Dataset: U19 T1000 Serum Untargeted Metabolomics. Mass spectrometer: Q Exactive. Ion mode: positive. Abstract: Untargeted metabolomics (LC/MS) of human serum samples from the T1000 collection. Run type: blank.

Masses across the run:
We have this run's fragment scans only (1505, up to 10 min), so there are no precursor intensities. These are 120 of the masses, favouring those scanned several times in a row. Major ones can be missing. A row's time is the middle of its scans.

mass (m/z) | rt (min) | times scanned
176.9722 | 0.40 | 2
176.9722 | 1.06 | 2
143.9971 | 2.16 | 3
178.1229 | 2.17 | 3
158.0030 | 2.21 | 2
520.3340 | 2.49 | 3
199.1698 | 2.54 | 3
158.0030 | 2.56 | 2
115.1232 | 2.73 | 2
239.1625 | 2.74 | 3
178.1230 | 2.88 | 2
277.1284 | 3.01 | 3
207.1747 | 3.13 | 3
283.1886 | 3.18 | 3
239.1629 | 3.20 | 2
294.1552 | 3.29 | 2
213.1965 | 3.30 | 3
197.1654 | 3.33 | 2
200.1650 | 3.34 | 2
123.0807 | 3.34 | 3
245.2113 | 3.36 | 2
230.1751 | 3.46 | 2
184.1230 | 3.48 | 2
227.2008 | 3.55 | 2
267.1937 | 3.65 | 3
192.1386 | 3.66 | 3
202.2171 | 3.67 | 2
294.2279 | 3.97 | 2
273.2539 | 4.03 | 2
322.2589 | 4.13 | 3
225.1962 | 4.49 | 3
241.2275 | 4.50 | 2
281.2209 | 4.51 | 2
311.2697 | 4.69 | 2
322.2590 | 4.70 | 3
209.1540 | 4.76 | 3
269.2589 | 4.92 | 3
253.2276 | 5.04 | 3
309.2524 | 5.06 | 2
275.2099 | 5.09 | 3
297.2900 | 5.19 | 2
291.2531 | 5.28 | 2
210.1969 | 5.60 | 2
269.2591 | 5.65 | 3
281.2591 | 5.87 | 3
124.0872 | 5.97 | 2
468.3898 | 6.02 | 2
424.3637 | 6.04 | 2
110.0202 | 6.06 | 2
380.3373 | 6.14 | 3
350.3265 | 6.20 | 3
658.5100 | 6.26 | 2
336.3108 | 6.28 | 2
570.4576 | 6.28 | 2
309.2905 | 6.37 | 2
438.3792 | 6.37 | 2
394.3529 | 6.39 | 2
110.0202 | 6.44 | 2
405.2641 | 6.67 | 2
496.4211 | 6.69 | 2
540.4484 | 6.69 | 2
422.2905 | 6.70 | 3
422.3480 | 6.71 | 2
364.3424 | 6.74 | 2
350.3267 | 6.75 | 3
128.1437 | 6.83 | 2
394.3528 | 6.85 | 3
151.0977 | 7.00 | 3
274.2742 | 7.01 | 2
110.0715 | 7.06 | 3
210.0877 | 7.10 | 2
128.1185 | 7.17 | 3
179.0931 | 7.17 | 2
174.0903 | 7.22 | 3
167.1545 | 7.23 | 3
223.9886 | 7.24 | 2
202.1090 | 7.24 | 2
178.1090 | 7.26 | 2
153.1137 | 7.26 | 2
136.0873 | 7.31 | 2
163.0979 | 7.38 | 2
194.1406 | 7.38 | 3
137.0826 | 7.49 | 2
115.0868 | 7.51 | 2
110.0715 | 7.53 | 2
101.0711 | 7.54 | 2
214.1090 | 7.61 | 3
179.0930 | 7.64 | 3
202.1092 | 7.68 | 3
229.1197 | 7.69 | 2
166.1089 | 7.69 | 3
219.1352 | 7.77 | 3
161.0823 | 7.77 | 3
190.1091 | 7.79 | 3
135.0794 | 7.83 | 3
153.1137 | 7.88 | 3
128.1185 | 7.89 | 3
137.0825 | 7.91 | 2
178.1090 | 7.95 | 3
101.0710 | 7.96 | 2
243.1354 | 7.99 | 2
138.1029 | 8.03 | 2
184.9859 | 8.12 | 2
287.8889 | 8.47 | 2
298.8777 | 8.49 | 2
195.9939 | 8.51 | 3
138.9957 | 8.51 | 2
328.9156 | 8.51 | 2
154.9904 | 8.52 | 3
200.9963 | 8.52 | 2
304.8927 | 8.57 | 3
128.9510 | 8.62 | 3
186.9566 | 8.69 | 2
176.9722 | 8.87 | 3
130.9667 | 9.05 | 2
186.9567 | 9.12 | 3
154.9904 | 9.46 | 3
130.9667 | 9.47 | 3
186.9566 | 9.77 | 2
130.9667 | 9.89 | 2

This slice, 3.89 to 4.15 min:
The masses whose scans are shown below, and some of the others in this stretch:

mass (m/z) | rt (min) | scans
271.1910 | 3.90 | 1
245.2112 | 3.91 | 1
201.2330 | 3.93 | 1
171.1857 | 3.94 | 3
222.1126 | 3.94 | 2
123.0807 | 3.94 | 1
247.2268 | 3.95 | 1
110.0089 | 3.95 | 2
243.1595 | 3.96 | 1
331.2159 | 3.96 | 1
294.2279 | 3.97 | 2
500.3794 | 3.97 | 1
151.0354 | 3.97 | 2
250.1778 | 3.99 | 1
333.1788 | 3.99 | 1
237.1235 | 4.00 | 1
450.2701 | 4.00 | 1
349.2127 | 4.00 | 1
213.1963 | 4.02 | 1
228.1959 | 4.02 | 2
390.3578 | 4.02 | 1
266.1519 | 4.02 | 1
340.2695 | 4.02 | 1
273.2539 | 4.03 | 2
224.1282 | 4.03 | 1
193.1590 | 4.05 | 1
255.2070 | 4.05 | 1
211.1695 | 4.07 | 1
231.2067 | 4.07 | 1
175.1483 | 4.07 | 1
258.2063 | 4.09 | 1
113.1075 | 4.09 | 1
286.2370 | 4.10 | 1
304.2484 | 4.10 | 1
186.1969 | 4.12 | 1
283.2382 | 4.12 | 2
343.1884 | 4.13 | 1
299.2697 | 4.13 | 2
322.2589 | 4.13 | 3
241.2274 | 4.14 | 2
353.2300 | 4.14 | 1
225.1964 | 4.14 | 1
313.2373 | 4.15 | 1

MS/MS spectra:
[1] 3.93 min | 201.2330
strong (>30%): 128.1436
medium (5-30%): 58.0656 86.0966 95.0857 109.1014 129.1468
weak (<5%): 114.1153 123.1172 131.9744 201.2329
Likely formula C12H28N2 ([M+H]+, ion C12H29N2+).
Peak formulas, by exact mass:
- 201.2329 precursor
- 128.1436 C8H18N+
- 109.1014 C8H13+
- 95.0857 C7H11+
- 86.0966 C5H12N+
- 58.0656 C3H8N+
Possible structures for C12H28N2 [M+H]+ (probability):
- N,N,N',N'-tetraethylbutane-1,4-diamine, CCN(CC)CCCCN(CC)CC: 0.34
- not listed: 0.66

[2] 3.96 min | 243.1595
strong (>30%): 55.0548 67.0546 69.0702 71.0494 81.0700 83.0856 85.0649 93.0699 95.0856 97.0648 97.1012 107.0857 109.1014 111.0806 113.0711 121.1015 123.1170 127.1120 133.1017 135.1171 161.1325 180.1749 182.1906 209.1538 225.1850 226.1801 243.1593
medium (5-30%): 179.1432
Tentatively the lipid FA 13:2;O2 (C13H22O4, [M+H]+).
Peak formulas, by exact mass:
- 243.1593 precursor
- 179.1432 C12H19O+
- 161.1325 C12H17+
- 135.1171 C10H15+
- 133.1017 C10H13+
- 127.1120 C8H15O+
- 123.1170 C9H15+
- 121.1015 C9H13+
- 111.0806 C7H11O+
- 109.1014 C8H13+
- 107.0857 C8H11+
- 97.1012 C7H13+
- 97.0648 C6H9O+
- 95.0856 C7H11+
- 93.0699 C7H9+
- 85.0649 C5H9O+
- 83.0856 C6H11+
- 81.0700 C6H9+
- 71.0494 C4H7O+
- 69.0702 C5H9+
- 67.0546 C5H7+
- 55.0548 C4H7+

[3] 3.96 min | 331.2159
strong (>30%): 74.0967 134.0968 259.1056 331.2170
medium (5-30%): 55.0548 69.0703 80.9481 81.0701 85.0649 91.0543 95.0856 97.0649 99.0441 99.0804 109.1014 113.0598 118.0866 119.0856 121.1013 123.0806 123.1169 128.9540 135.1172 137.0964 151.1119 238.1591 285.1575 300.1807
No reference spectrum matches. No formula scored well. By mass alone: 151.1119 C10H15O+, 137.0964 C9H13O+, 135.1172 C10H15+, 134.0968 C9H12N+, 123.1169 C9H15+, 123.0806 C8H11O+, 121.1013 C9H13+, 119.0856 C9H11+, 118.0866 C5H12NO2+, 113.0598 C6H9O2+, 109.1014 C8H13+, 99.0804 C6H11O+, 99.0441 C5H7O2+, 97.0649 C6H9O+, 95.0856 C7H11+, 91.0543 C7H7+, 85.0649 C5H9O+, 81.0701 C6H9+, 74.0967 C4H12N+, 69.0703 C5H9+.

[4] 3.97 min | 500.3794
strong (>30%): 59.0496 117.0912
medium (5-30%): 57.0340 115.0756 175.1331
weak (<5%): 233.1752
Likely PPG (8), CC(O)COC(C)COC(C)COC(C)COC(C)COC(C)COC(C)COC(C)CO (C24H50O9, [M+NH4]+).
Peak formulas, by exact mass:
- 233.1752 C12H25O4+
- 175.1331 C9H19O3+
- 117.0912 C6H13O2+
- 115.0756 C6H11O2+
- 59.0496 C3H7O+
- 57.0340 C3H5O+
Possible structures for C24H50O9 [M+NH4]+ (probability):
- PPG (8), CC(O)COC(C)COC(C)COC(C)COC(C)COC(C)COC(C)COC(C)CO: 0.72
- CC(O)COC(C)COC(C)COC(C)COCC(C)OCC(C)OCC(C)OCC(C)O: 0.06
- not listed: 0.22

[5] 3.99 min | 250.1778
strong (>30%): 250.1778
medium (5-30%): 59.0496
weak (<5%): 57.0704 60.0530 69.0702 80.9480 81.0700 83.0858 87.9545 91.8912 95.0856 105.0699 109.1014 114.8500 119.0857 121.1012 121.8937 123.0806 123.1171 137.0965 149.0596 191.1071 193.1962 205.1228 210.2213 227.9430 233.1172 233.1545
[M+Na]+ of C13H25NO2; a weak lead is 13-aminotridec-8-enoic acid, NCCCCC=CCCCCCCC(=O)O or something close to it. This ion alone may not settle the call.
Peak formulas, by exact mass:
- 250.1778 precursor
- 137.0965 C9H13O+
- 123.1171 C9H15+
- 123.0806 C8H11O+
- 121.1012 C9H13+
- 119.0857 C9H11+
- 109.1014 C8H13+
- 105.0699 C8H9+
- 95.0856 C7H11+
- 83.0858 C6H11+
- 81.0700 C6H9+
- 69.0702 C5H9+
- 59.0496 C3H7O+
- 57.0704 C4H9+

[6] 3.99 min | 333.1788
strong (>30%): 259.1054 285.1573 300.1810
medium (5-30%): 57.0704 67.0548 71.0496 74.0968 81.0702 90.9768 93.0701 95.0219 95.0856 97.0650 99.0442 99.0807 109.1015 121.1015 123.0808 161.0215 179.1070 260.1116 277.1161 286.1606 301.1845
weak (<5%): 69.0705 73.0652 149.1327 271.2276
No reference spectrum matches. No formula scored well. By mass alone: 123.0808 C8H11O+, 121.1015 C9H13+, 109.1015 C8H13+, 99.0807 C6H11O+, 99.0442 C5H7O2+, 97.0650 C6H9O+, 95.0856 C7H11+, 93.0701 C7H9+, 81.0702 C6H9+, 74.0968 C4H12N+, 71.0496 C4H7O+, 67.0548 C5H7+, 57.0704 C4H9+.

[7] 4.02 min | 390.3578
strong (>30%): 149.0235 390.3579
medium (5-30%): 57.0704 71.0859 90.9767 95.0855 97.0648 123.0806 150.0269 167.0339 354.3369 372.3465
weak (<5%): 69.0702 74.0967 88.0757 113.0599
Tentative composition C22H48NO4+. This scan alone may not settle the call.

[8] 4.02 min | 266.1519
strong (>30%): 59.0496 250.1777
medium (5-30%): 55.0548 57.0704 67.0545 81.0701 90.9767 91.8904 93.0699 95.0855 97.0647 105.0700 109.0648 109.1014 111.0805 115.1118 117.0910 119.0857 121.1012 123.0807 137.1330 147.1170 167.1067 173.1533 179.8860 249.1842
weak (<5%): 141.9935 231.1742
Comes out with scan 5, and together they fit one molecule, C13H25NO2, as [M+Na]+ there and [M+K]+ here. So this ion is probably C13H25KNO2+.
Peak formulas, by exact mass:
- 173.1533 C10H21O2+
- 167.1067 C10H15O2+
- 147.1170 C11H15+
- 137.1330 C10H17+
- 123.0807 C8H11O+
- 121.1012 C9H13+
- 119.0857 C9H11+
- 117.0910 C6H13O2+
- 115.1118 C7H15O+
- 111.0805 C7H11O+
- 109.1014 C8H13+
- 109.0648 C7H9O+
- 105.0700 C8H9+
- 97.0647 C6H9O+
- 95.0855 C7H11+
- 93.0699 C7H9+
- 81.0701 C6H9+
- 67.0545 C5H7+
- 59.0496 C3H7O+
- 57.0704 C4H9+
- 55.0548 C4H7+

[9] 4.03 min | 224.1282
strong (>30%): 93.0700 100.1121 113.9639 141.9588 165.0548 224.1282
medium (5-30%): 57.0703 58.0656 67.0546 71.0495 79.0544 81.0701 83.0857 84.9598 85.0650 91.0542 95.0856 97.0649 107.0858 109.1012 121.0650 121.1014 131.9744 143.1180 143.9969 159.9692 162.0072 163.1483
The ion is C12H18NO3+.
Peak formulas, by exact mass:
- 224.1282 precursor
- 165.0548 C9H9O3+
- 121.1014 C9H13+
- 121.0650 C8H9O+
- 109.1012 C8H13+
- 107.0858 C8H11+
- 100.1121 C6H14N+
- 97.0649 C6H9O+
- 95.0856 C7H11+
- 93.0700 C7H9+
- 91.0542 C7H7+
- 85.0650 C5H9O+
- 83.0857 C6H11+
- 81.0701 C6H9+
- 79.0544 C6H7+
- 71.0495 C4H7O+
- 67.0546 C5H7+
- 58.0656 C3H8N+
- 57.0703 C4H9+

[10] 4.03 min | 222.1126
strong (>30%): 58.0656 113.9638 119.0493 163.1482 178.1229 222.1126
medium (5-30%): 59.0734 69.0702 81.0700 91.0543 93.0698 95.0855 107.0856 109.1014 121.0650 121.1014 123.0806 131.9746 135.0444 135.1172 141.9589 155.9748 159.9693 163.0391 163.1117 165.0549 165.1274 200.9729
The ion is C12H16NO3+.
Peak formulas, by exact mass:
- 222.1126 precursor
- 178.1229 C11H16NO+
- 165.0549 C9H9O3+
- 163.1117 C11H15O+
- 163.0391 C9H7O3+
- 135.1172 C10H15+
- 135.0444 C8H7O2+
- 123.0806 C8H11O+
- 121.1014 C9H13+
- 121.0650 C8H9O+
- 119.0493 C8H7O+
- 109.1014 C8H13+
- 107.0856 C8H11+
- 95.0855 C7H11+
- 93.0698 C7H9+
- 91.0543 C7H7+
- 81.0700 C6H9+
- 69.0702 C5H9+
- 58.0656 C3H8N+

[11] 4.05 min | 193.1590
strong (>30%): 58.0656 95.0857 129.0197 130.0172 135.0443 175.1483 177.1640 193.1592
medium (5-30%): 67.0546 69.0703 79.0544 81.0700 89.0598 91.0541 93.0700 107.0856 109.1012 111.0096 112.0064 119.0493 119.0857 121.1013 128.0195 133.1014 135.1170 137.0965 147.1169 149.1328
The ion is C13H21O+. May be an in-source fragment.

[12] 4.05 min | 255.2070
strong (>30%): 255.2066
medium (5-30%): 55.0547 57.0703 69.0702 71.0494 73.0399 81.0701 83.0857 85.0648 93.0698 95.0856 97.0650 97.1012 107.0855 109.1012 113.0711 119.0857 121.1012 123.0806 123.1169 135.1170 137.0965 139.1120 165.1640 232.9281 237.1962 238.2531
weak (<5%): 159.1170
The ion is C14H27N2O2+.
Peak formulas, by exact mass:
- 255.2066 precursor
- 237.1962 C14H25N2O+
- 165.1640 C12H21+
- 159.1170 C12H15+
- 139.1120 C9H15O+
- 137.0965 C9H13O+
- 135.1170 C10H15+
- 123.1169 C9H15+
- 123.0806 C8H11O+
- 121.1012 C9H13+
- 119.0857 C9H11+
- 113.0711 C5H9N2O+
- 109.1012 C8H13+
- 107.0855 C8H11+
- 97.1012 C7H13+
- 97.0650 C6H9O+
- 95.0856 C7H11+
- 93.0698 C7H9+
- 85.0648 C5H9O+
- 83.0857 C6H11+
- 81.0701 C6H9+
- 73.0399 C2H5N2O+
- 71.0494 C4H7O+
- 69.0702 C5H9+
- 57.0703 C4H9+
- 55.0547 C4H7+

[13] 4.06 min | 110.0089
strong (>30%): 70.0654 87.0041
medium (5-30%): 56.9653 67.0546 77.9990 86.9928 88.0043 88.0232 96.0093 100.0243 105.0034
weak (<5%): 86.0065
Probably not a sample metabolite as such: magnesium adduct ion, MgC3H4NO2+.

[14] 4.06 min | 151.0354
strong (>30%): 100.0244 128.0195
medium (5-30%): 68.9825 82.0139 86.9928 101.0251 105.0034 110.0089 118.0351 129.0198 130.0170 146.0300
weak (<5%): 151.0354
Probably not a sample metabolite as such: magnesium adduct ion, MgC5H7N2O2+.

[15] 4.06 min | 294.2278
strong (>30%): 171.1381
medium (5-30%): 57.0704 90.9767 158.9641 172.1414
Likely formula C14H28O5 ([M+NH4]+, ion C14H32NO5+). Much of the strong signal is not assigned to this ion.

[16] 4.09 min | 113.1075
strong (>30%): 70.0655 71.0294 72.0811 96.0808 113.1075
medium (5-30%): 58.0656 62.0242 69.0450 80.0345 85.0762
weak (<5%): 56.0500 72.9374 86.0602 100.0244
The ion is C6H13N2+.
Peak formulas, by exact mass:
- 113.1075 precursor
- 96.0808 C6H10N+
- 85.0762 C4H9N2+
- 72.0811 C4H10N+
- 70.0655 C4H8N+
- 69.0450 C3H5N2+
- 58.0656 C3H8N+
- 56.0500 C3H6N+

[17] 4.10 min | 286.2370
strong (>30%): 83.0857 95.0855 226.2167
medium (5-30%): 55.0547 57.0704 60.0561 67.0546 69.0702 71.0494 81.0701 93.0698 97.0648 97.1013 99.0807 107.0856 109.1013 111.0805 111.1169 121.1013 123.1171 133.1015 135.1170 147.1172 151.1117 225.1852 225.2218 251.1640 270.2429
Tentative composition C16H32NO3+. This scan alone may not settle the call.
Peak formulas, by exact mass:
- 226.2167 C14H28NO+
- 225.2218 C15H29O+
- 225.1852 C14H25O2+
- 151.1117 C10H15O+
- 147.1172 C11H15+
- 135.1170 C10H15+
- 133.1015 C10H13+
- 123.1171 C9H15+
- 121.1013 C9H13+
- 111.1169 C8H15+
- 111.0805 C7H11O+
- 109.1013 C8H13+
- 107.0856 C8H11+
- 99.0807 C6H11O+
- 97.1013 C7H13+
- 97.0648 C6H9O+
- 95.0855 C7H11+
- 93.0698 C7H9+
- 83.0857 C6H11+
- 81.0701 C6H9+
- 71.0494 C4H7O+
- 69.0702 C5H9+
- 67.0546 C5H7+
- 57.0704 C4H9+
- 55.0547 C4H7+

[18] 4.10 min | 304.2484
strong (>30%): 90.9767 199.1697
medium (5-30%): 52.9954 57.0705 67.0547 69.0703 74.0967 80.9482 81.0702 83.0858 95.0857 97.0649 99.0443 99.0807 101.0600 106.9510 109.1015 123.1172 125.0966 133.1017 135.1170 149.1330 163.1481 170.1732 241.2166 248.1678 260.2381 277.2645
The ion is C16H34NO4+. This ion alone may not settle the call.
Peak formulas, by exact mass:
- 241.2166 C15H29O2+
- 199.1697 C12H23O2+
- 163.1481 C12H19+
- 149.1330 C11H17+
- 135.1170 C10H15+
- 133.1017 C10H13+
- 125.0966 C8H13O+
- 123.1172 C9H15+
- 109.1015 C8H13+
- 101.0600 C5H9O2+
- 99.0807 C6H11O+
- 99.0443 C5H7O2+
- 97.0649 C6H9O+
- 95.0857 C7H11+
- 83.0858 C6H11+
- 81.0702 C6H9+
- 74.0967 C4H12N+
- 69.0703 C5H9+
- 67.0547 C5H7+
- 57.0705 C4H9+

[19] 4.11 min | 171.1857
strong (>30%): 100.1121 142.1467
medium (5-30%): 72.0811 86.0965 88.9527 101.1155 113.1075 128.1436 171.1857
Likely formula C10H22N2 ([M+H]+, ion C10H23N2+).
Peak formulas, by exact mass:
- 171.1857 precursor
- 128.1436 C8H18N+
- 113.1075 C6H13N2+
- 100.1121 C6H14N+
- 86.0965 C5H12N+
- 72.0811 C4H10N+
Possible structures for C10H22N2 [M+H]+ (probability):
- N,N,N',N'-tetraethylethene-1,2-diamine, CCN(C=CN(CC)CC)CC: 0.17
- not listed: 0.83

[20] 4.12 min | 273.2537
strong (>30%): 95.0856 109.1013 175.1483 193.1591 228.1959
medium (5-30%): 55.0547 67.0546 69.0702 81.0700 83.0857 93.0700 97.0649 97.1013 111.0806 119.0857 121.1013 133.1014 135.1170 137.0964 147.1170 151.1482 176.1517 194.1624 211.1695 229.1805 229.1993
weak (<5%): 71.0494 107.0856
Tentative composition C15H33N2O2+. The call may need more than this one scan.
Peak formulas, by exact mass:
- 228.1959 C13H26NO2+
- 147.1170 C11H15+
- 137.0964 C9H13O+
- 135.1170 C10H15+
- 133.1014 C10H13+
- 121.1013 C9H13+
- 119.0857 C9H11+
- 111.0806 C7H11O+
- 109.1013 C8H13+
- 107.0856 C8H11+
- 97.1013 C7H13+
- 97.0649 C6H9O+
- 95.0856 C7H11+
- 93.0700 C7H9+
- 83.0857 C6H11+
- 81.0700 C6H9+
- 71.0494 C4H7O+
- 69.0702 C5H9+
- 67.0546 C5H7+
- 55.0547 C4H7+

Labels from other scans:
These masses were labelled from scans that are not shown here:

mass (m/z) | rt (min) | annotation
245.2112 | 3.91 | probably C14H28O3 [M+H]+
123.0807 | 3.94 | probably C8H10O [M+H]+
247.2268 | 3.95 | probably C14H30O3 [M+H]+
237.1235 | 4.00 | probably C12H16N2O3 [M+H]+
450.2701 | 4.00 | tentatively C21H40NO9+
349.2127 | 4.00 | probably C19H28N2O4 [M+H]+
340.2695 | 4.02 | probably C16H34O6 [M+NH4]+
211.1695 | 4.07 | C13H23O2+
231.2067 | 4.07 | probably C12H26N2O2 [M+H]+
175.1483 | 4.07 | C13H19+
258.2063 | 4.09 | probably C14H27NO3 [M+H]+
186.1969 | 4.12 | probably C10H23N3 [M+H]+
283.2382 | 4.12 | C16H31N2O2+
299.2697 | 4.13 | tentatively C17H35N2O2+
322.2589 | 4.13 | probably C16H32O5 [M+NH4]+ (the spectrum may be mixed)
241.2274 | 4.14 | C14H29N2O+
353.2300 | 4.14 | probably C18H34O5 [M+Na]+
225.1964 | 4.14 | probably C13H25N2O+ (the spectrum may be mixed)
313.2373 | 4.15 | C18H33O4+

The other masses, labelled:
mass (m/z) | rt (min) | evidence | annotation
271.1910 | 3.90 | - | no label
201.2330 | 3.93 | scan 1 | probably C12H28N2 [M+H]+
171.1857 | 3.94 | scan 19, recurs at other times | probably C10H22N2 [M+H]+ (perhaps background, or a peak's tail)
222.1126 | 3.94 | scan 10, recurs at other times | C12H16NO3+ (perhaps background, or a peak's tail)
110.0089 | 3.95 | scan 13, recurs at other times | probably a magnesium adduct ion (perhaps background, or a peak's tail)
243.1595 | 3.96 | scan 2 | tentatively FA 13:2;O2, C13H22O4 [M+H]+
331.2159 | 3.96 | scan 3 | no label
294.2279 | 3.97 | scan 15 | probably C14H28O5 [M+NH4]+ (the spectrum may be mixed)
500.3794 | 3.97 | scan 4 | likely PPG (8), C24H50O9 [M+NH4]+, usually a lab contaminant
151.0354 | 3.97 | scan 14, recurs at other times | probably a magnesium adduct ion (perhaps background, or a peak's tail)
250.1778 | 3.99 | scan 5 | tentatively 13-aminotridec-8-enoic acid or an isomer, C13H25NO2 [M+Na]+
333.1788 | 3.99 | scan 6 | no label
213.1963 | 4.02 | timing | probably [M+H-H2O]+ of the molecule that gives 231.2067 (C12H26N2O2)
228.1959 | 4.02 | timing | probably [M+H]+ of the molecule that gives 250.1778 (tentatively 13-aminotridec-8-enoic acid or an isomer)
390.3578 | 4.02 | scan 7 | tentatively C22H48NO4+
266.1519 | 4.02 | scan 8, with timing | probably [M+K]+ of the molecule that gives 250.1778 (tentatively 13-aminotridec-8-enoic acid or an isomer)
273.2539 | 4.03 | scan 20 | tentatively C15H33N2O2+
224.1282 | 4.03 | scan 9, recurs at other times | C12H18NO3+ (perhaps background, or a peak's tail)
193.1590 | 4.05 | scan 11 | probably C13H21O+
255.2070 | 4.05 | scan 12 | C14H27N2O2+
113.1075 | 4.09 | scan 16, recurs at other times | C6H13N2+ (perhaps background, or a peak's tail)
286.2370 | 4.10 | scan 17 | tentatively C16H32NO3+
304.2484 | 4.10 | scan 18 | probably C16H34NO4+
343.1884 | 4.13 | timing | probably [M+K]+ of the molecule that gives 322.2589 (C16H32O5)

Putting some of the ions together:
- At 3.99 min, 3 masses probably come from one molecule, tentatively 13-aminotridec-8-enoic acid or an isomer (C13H25NO2): 250.1778 [M+Na]+, 228.1959 [M+H]+ and 266.1519 [M+K]+.
- At 4.07 min, 2 masses probably come from one molecule, C12H26N2O2: 231.2067 [M+H]+ and 213.1963 [M+H-H2O]+.
- At 4.13 min, 2 masses probably come from one molecule, C16H32O5: 322.2589 [M+NH4]+ and 343.1884 [M+K]+.